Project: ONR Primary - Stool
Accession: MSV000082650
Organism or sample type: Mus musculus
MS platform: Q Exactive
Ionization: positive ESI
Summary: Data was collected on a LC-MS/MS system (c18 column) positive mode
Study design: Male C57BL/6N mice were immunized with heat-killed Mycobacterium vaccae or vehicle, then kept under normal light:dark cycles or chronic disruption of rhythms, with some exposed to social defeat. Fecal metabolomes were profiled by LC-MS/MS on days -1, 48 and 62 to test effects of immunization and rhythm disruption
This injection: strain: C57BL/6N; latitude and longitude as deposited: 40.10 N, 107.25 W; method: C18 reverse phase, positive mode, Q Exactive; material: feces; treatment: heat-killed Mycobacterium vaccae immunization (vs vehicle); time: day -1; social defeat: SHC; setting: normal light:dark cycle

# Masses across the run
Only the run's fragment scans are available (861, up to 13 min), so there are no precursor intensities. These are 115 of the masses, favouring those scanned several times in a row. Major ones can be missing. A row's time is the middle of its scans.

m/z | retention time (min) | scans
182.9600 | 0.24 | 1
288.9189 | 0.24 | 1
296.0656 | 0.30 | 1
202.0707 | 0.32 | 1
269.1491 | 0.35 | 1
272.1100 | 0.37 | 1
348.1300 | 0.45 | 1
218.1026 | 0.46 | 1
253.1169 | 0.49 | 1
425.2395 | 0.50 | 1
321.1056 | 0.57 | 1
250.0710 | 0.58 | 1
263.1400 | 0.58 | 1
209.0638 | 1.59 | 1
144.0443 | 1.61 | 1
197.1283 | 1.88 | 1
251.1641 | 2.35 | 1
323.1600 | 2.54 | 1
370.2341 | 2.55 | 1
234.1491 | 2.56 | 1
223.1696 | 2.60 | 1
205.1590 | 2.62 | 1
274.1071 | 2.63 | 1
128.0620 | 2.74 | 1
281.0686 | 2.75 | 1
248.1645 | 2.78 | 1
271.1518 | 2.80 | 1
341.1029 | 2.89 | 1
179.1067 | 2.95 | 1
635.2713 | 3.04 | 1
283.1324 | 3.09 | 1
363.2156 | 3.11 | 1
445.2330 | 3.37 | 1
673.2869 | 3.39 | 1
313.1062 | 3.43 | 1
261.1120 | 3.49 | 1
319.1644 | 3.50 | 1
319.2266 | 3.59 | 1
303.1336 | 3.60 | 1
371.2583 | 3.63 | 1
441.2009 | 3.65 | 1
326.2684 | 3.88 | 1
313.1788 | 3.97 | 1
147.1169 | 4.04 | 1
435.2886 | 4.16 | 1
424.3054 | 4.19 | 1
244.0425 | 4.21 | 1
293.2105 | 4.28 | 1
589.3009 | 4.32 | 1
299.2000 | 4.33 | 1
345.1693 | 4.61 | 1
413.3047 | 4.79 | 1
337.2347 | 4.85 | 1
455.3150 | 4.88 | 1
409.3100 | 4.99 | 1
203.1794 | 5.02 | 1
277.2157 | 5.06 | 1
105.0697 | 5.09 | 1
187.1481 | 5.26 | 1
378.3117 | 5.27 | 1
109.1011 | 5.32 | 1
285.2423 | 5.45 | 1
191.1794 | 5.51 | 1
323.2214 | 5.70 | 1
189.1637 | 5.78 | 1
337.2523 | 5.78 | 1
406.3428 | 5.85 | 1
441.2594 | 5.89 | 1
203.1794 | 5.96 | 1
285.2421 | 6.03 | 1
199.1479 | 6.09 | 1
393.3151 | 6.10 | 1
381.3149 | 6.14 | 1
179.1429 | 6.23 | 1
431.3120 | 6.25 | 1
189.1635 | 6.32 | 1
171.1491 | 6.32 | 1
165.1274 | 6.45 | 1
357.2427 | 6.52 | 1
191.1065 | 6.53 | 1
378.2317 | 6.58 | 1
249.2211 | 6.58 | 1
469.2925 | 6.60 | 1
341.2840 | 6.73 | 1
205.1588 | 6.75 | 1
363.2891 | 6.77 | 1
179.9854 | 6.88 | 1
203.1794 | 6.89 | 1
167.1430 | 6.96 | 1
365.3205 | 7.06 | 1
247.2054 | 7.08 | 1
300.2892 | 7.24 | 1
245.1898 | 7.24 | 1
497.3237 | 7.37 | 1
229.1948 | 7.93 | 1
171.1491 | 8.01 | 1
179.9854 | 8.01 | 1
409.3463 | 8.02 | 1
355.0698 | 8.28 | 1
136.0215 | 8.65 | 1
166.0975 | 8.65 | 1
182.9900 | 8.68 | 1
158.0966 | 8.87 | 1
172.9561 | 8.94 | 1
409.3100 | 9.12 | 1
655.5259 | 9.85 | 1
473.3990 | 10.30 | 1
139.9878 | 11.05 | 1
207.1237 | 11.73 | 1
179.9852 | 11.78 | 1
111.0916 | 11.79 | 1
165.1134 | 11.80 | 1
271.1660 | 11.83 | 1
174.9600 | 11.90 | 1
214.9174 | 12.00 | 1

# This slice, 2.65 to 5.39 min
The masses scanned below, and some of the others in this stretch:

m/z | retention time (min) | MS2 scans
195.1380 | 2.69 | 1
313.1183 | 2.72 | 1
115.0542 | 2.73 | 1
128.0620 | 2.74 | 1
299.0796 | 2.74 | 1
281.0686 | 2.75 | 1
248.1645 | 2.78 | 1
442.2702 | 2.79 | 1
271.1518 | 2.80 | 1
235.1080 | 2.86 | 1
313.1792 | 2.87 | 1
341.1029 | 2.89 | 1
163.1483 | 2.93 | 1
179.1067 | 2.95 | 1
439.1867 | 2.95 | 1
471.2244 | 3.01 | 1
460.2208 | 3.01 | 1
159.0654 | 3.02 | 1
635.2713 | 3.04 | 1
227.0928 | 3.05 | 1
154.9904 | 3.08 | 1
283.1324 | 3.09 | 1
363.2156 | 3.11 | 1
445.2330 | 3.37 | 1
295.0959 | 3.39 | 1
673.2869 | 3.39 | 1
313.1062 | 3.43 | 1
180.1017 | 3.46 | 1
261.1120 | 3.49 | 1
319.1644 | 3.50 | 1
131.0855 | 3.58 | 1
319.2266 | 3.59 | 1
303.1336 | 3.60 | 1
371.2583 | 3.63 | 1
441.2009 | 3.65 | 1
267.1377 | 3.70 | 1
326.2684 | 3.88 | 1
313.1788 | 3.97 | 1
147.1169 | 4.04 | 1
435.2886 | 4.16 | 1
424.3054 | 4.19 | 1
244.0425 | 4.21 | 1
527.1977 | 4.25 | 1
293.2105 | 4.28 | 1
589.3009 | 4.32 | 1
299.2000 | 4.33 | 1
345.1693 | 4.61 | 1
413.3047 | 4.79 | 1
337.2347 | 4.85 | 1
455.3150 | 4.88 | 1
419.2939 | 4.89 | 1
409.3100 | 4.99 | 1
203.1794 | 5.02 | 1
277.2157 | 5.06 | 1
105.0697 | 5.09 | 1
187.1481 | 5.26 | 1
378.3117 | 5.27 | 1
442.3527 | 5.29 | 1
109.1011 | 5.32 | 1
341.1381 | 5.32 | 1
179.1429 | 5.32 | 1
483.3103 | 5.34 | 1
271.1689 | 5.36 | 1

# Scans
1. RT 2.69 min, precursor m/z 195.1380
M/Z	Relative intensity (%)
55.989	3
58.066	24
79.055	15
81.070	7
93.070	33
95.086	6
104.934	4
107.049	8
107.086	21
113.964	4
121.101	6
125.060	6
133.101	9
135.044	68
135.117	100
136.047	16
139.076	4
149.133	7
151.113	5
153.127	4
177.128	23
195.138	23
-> Ion C12H19O2+, likely [M+H]+ of C12H18O2; structure open.
Fragment ions:
79.055: C6H7+ (C6H12O2 lost)
81.070: C6H9+ (C6H10O2 lost)
93.070: C7H9+ (C5H10O2 lost)
95.086: C7H11+ (C5H8O2 lost)
107.049: C7H7O+ (C5H12O lost)
107.086: C8H11+ (C4H8O2 lost)
121.101: C9H13+ (C3H6O2 lost)
125.060: C7H9O2+ (C5H10 lost)
133.101: C10H13+ (C2H6O2 lost)
135.117: C10H15+ (C2H4O2 lost)
139.076: C8H11O2+ (C4H8 lost)
149.133: C11H17+ (CH2O2 lost)
151.113: C10H15O+ (C2H4O lost)
177.128: C12H17O+ (H2O lost)
195.138: C12H19O2+ precursor
Ranked candidates:
34% C=C(C)C1CC=C(C)C(OC(C)=O)C1 as [M+H]+
4% cucurbic acid, CCC=CCC1C(O)CCC1CC(=O)O as [M+H-H2O]+
62% something else

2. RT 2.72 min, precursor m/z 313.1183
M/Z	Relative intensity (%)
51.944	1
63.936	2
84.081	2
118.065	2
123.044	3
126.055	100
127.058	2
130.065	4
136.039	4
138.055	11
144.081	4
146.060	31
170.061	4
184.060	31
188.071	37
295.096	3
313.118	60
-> Tentatively Calipyridone C, Cc1cc(O)cc(=O)n1C(Cc1c[nH]c2ccccc12)C(=O)O (C17H16N2O4, [M+H]+).
Fragment ions:
126.055: C6H8NO2+ (C11H9NO2 lost)
130.065: C9H8N+ (C8H9NO4 lost)
138.055: C7H8NO2+ (C10H9NO2 lost)
144.081: C10H10N+ (C7H7NO4 lost)
146.060: C9H8NO+ (C8H9NO3 lost)
170.061: C11H8NO+ (C6H9NO3 lost)
184.060: C8H10NO4+ (C9H7N lost)
188.071: C11H10NO2+ (C6H7NO2 lost)
313.118: C17H17N2O4+ precursor
Ranked candidates for C17H16N2O4 [M+H]+:
52% Calipyridone C, Cc1cc(O)cc(=O)n1C(Cc1c[nH]c2ccccc12)C(=O)O
48% something else

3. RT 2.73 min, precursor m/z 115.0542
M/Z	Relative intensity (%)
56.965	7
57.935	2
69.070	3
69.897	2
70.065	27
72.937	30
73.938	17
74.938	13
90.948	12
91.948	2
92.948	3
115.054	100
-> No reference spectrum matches. No formula scored well.

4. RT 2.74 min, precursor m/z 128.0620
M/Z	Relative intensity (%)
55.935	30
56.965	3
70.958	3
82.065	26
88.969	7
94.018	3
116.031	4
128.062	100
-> Likely inorganic or metal-containing ion. A better scan would help confirm this.

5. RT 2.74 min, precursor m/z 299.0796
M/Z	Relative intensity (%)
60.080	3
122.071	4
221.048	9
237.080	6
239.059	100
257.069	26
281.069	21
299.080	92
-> Likely metal adduct ion.

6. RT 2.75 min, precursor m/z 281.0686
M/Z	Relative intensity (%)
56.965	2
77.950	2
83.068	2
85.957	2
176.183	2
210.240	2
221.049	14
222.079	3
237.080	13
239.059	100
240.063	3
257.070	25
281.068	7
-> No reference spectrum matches. Ranked ion formulas (unconfirmed): C10H17O7S+ 0.24; C13H14ClN2O3+ 0.12. Losses from the precursor: C2H2O to 239.059, C2H4O2 to 221.049.

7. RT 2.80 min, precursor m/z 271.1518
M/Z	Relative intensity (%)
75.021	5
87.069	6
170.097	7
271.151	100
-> Best ion formula, uncertain: C17H20NO2+. What was isolated is the M+1 isotope of that ion.

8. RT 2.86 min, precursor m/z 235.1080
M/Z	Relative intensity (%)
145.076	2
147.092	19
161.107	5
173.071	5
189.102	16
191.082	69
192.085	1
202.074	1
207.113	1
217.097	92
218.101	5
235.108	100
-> Tentatively 4-(2-hydroxyethyl)-6,7-dimethyl-1H-quinoxaline-2,3-dione, Cc1cc2[nH]c(=O)c(=O)n(CCO)c2cc1C (C12H14N2O3, [M+H]+).
Fragment ions:
147.092: C9H11N2+ (C3H4O3 lost)
161.107: C10H13N2+ (C2H2O3 lost)
173.071: C10H9N2O+ (C2H6O2 lost)
189.102: C11H13N2O+ (CH2O2 lost)
191.082: C10H11N2O2+ (C2H4O lost)
217.097: C12H13N2O2+ (H2O lost)
235.108: C12H15N2O3+ precursor
Ranked candidates for C12H14N2O3 [M+H]+:
56% 4-(2-hydroxyethyl)-6,7-dimethyl-1H-quinoxaline-2,3-dione, Cc1cc2[nH]c(=O)c(=O)n(CCO)c2cc1C
44% something else

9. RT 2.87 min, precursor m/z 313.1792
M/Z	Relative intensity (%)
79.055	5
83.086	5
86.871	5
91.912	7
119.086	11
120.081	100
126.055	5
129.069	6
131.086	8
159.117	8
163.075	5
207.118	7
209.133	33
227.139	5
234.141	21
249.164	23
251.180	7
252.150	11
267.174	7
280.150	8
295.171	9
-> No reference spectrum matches. No formula scored well. Losses from the precursor: CH2O2 + H2O to 249.164. Small ions: 159.117 C12H15+, 131.086 C10H11+, 129.069 C10H9+, 120.081 C8H10N+, 119.086 C9H11+.

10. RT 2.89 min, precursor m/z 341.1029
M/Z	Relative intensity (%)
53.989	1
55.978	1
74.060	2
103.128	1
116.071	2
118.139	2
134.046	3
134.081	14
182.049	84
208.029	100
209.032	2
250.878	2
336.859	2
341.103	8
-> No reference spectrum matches. No formula scored well. Small ions: 134.081 C5H12NO3+.

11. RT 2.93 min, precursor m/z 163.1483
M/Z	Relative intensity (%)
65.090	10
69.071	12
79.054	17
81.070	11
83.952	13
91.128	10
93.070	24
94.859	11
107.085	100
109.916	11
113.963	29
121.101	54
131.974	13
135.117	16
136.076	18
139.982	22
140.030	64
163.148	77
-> Ion formula C12H19+; adduct and structure open. A better scan would help confirm this.
Fragment ions:
69.071: C5H9+ (C7H10 lost)
79.054: C6H7+ (C6H12 lost)
81.070: C6H9+ (C6H10 lost)
93.070: C7H9+ (C5H10 lost)
107.085: C8H11+ (C4H8 lost)
121.101: C9H13+ (C3H6 lost)
135.117: C10H15+ (C2H4 lost)
163.148: C12H19+ precursor

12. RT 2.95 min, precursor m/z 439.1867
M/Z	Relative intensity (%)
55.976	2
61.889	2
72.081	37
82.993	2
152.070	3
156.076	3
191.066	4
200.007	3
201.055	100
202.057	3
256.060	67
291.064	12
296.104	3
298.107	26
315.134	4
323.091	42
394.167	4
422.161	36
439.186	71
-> Ion C24H27N2O6+, likely [M+H]+ of C24H26N2O6; structure open.
Fragment ions:
72.081: C4H10N+
201.055: C12H9O3+
256.060: C14H10NO4+ (C10H17NO2 lost)
291.064: C18H11O4+ (C6H16N2O2 lost)
298.107: C17H16NO4+ (C7H11NO2 lost)
323.091: C19H15O5+ (C5H12N2O lost)
422.161: C24H24NO6+ (NH3 lost)
439.186: C24H27N2O6+ precursor

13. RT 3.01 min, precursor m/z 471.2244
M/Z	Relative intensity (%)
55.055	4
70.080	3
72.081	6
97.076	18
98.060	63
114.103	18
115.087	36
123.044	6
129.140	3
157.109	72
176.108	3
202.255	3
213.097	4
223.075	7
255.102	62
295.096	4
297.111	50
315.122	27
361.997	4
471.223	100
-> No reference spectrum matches. Ranked ion formulas (unconfirmed): C24H31N4O6+ 0.11. Small ions: 157.109 C6H13N4O+, 123.044 C7H7O2+, 115.087 C5H11N2O+, 114.103 C5H12N3+, 98.060 C5H8NO+, 97.076 C5H9N2+, 72.081 C4H10N+, 55.055 C4H7+.

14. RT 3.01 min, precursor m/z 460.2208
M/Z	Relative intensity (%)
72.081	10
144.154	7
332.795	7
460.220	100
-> Best ion formula, uncertain: C25H31N3NaO4+. A better scan would help confirm this.

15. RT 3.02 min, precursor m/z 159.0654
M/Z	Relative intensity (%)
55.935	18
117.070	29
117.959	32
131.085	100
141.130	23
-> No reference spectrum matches. No formula scored well.

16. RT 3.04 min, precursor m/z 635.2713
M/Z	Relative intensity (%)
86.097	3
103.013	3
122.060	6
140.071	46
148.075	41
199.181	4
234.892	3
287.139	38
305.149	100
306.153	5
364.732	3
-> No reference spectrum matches. No formula scored well. Small ions: 140.071 C7H10NO2+, 122.060 C7H8NO+.

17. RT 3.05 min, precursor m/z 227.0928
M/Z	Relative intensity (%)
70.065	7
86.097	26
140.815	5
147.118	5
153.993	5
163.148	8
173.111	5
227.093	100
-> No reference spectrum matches. No formula scored well. Small ions: 86.097 C5H12N+, 70.065 C4H8N+.

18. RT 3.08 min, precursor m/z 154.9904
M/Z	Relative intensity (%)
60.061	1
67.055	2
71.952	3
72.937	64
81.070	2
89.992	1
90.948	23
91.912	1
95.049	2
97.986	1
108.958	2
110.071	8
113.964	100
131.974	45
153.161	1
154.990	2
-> Likely inorganic or metal-containing ion.

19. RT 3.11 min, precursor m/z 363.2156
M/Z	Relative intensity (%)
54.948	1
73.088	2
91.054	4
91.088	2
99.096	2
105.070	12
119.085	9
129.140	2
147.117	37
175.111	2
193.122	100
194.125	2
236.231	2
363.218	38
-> Ion C21H31O5+, likely [M+H]+ of C21H30O5; structure open.
Fragment ions:
105.070: C8H9+
119.085: C9H11+
147.117: C11H15+
193.122: C12H17O2+ (C9H14O3 lost)
363.218: C21H31O5+ precursor

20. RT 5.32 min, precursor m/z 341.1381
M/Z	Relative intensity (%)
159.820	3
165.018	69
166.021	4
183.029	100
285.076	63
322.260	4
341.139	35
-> Ion formula C20H21O5+; adduct and structure open. Class: Flavonoids.
Fragment ions:
165.018: C8H5O4+ (C12H16O lost)
183.029: C8H7O5+ (C12H14 lost)
285.076: C16H13O5+ (C4H8 lost)
341.139: C20H21O5+ precursor

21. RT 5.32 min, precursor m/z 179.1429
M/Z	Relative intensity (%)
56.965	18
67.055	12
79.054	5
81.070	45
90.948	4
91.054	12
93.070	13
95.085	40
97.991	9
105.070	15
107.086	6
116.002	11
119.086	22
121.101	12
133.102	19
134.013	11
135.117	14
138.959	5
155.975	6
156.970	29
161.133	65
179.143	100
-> Ion formula C12H19O+; adduct and structure open.
Fragment ions:
67.055: C5H7+ (C7H12O lost)
79.054: C6H7+ (C6H12O lost)
81.070: C6H9+ (C6H10O lost)
91.054: C7H7+ (C5H12O lost)
93.070: C7H9+ (C5H10O lost)
95.085: C7H11+ (C5H8O lost)
105.070: C8H9+ (C4H10O lost)
107.086: C8H11+ (C4H8O lost)
119.086: C9H11+ (C3H8O lost)
121.101: C9H13+ (C3H6O lost)
133.102: C10H13+ (C2H6O lost)
135.117: C10H15+ (C2H4O lost)
161.133: C12H17+ (H2O lost)
179.143: C12H19O+ precursor

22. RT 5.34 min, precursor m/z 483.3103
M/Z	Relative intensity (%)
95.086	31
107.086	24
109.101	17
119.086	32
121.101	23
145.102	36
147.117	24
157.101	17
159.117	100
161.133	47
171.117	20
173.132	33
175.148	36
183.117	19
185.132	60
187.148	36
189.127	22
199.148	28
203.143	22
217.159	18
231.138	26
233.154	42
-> Ion formula C30H43O5+; adduct and structure open.
Fragment ions:
95.086: C7H11+
107.086: C8H11+
109.101: C8H13+
119.086: C9H11+
121.101: C9H13+
145.102: C11H13+
147.117: C11H15+
157.101: C12H13+
159.117: C12H15+
161.133: C12H17+
171.117: C13H15+
173.132: C13H17+
175.148: C13H19+
183.117: C14H15+
185.132: C14H17+
187.148: C14H19+
189.127: C13H17O+
199.148: C15H19+
203.143: C14H19O+
217.159: C15H21O+
231.138: C15H19O2+
233.154: C15H21O2+

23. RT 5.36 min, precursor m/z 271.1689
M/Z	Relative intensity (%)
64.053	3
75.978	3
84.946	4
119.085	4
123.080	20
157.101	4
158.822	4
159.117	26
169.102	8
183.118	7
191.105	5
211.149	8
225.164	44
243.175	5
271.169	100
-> Ion formula C18H23O2+; adduct and structure open.
Fragment ions:
119.085: C9H11+ (C9H12O2 lost)
123.080: C8H11O+ (C10H12O lost)
157.101: C12H13+ (C6H10O2 lost)
159.117: C12H15+ (C6H8O2 lost)
169.102: C13H13+ (C5H10O2 lost)
211.149: C16H19+ (C2H4O2 lost)
225.164: C17H21+ (CH2O2 lost)
243.175: C17H23O+ (CO lost)
271.169: C18H23O2+ precursor

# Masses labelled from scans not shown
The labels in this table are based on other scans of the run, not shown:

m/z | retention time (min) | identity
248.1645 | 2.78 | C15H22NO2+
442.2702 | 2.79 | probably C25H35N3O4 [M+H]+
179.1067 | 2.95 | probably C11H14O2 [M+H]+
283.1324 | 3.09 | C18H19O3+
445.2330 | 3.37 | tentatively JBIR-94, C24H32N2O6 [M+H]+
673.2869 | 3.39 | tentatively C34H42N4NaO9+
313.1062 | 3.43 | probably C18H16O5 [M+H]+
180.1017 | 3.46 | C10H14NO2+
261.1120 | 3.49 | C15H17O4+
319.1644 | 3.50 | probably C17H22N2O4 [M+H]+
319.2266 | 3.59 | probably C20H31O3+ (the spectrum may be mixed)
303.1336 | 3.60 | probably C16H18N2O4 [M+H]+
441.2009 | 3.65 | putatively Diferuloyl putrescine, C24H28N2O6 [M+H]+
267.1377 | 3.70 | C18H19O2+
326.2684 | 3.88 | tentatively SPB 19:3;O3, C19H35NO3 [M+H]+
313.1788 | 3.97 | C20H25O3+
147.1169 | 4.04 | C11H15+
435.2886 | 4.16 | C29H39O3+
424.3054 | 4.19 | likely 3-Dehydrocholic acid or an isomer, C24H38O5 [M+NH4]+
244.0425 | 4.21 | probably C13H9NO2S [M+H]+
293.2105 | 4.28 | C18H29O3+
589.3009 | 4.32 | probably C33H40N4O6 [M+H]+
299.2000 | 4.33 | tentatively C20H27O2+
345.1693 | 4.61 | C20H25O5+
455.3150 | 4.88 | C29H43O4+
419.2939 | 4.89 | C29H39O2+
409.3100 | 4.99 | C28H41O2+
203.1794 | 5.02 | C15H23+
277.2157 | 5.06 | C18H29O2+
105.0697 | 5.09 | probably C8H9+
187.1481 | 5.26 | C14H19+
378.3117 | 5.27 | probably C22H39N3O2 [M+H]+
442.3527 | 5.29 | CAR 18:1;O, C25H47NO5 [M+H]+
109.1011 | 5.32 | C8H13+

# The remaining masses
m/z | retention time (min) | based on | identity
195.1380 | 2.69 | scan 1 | probably C12H18O2 [M+H]+
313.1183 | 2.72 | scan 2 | tentatively Calipyridone C, C17H16N2O4 [M+H]+
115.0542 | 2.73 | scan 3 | unassigned
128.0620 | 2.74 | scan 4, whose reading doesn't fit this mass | unassigned
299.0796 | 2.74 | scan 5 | probably a metal adduct ion
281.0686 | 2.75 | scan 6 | unassigned
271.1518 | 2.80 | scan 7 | perhaps an isotope peak of C17H20NO2+
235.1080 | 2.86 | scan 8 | tentatively 4-(2-hydroxyethyl)-6,7-dimethyl-1H-quinoxaline-2,3-dione, C12H14N2O3 [M+H]+
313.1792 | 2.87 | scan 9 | unassigned
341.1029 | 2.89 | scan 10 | unassigned
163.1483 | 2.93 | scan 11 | probably C12H19+
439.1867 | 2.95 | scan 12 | probably C24H26N2O6 [M+H]+
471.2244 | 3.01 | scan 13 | unassigned
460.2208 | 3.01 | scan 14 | tentatively C25H31N3NaO4+
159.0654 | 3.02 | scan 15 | unassigned
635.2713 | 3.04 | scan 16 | unassigned
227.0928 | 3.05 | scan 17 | unassigned
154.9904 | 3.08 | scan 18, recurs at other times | probably an inorganic or metal-containing ion (perhaps background, or a peak's tail)
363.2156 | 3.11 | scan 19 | probably C21H30O5 [M+H]+
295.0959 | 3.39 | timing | probably [M+H-H2O]+ of the molecule that gives 313.1062 (C18H16O5)
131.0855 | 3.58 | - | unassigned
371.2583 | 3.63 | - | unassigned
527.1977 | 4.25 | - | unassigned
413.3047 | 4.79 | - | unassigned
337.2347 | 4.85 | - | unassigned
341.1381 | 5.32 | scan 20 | C20H21O5+
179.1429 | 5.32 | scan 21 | C12H19O+
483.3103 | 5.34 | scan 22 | C30H43O5+
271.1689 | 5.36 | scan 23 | C18H23O2+

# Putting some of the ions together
- At 3.43 min, 2 masses probably come from one molecule, C18H16O5: 313.1062 [M+H]+ and 295.0959 [M+H-H2O]+.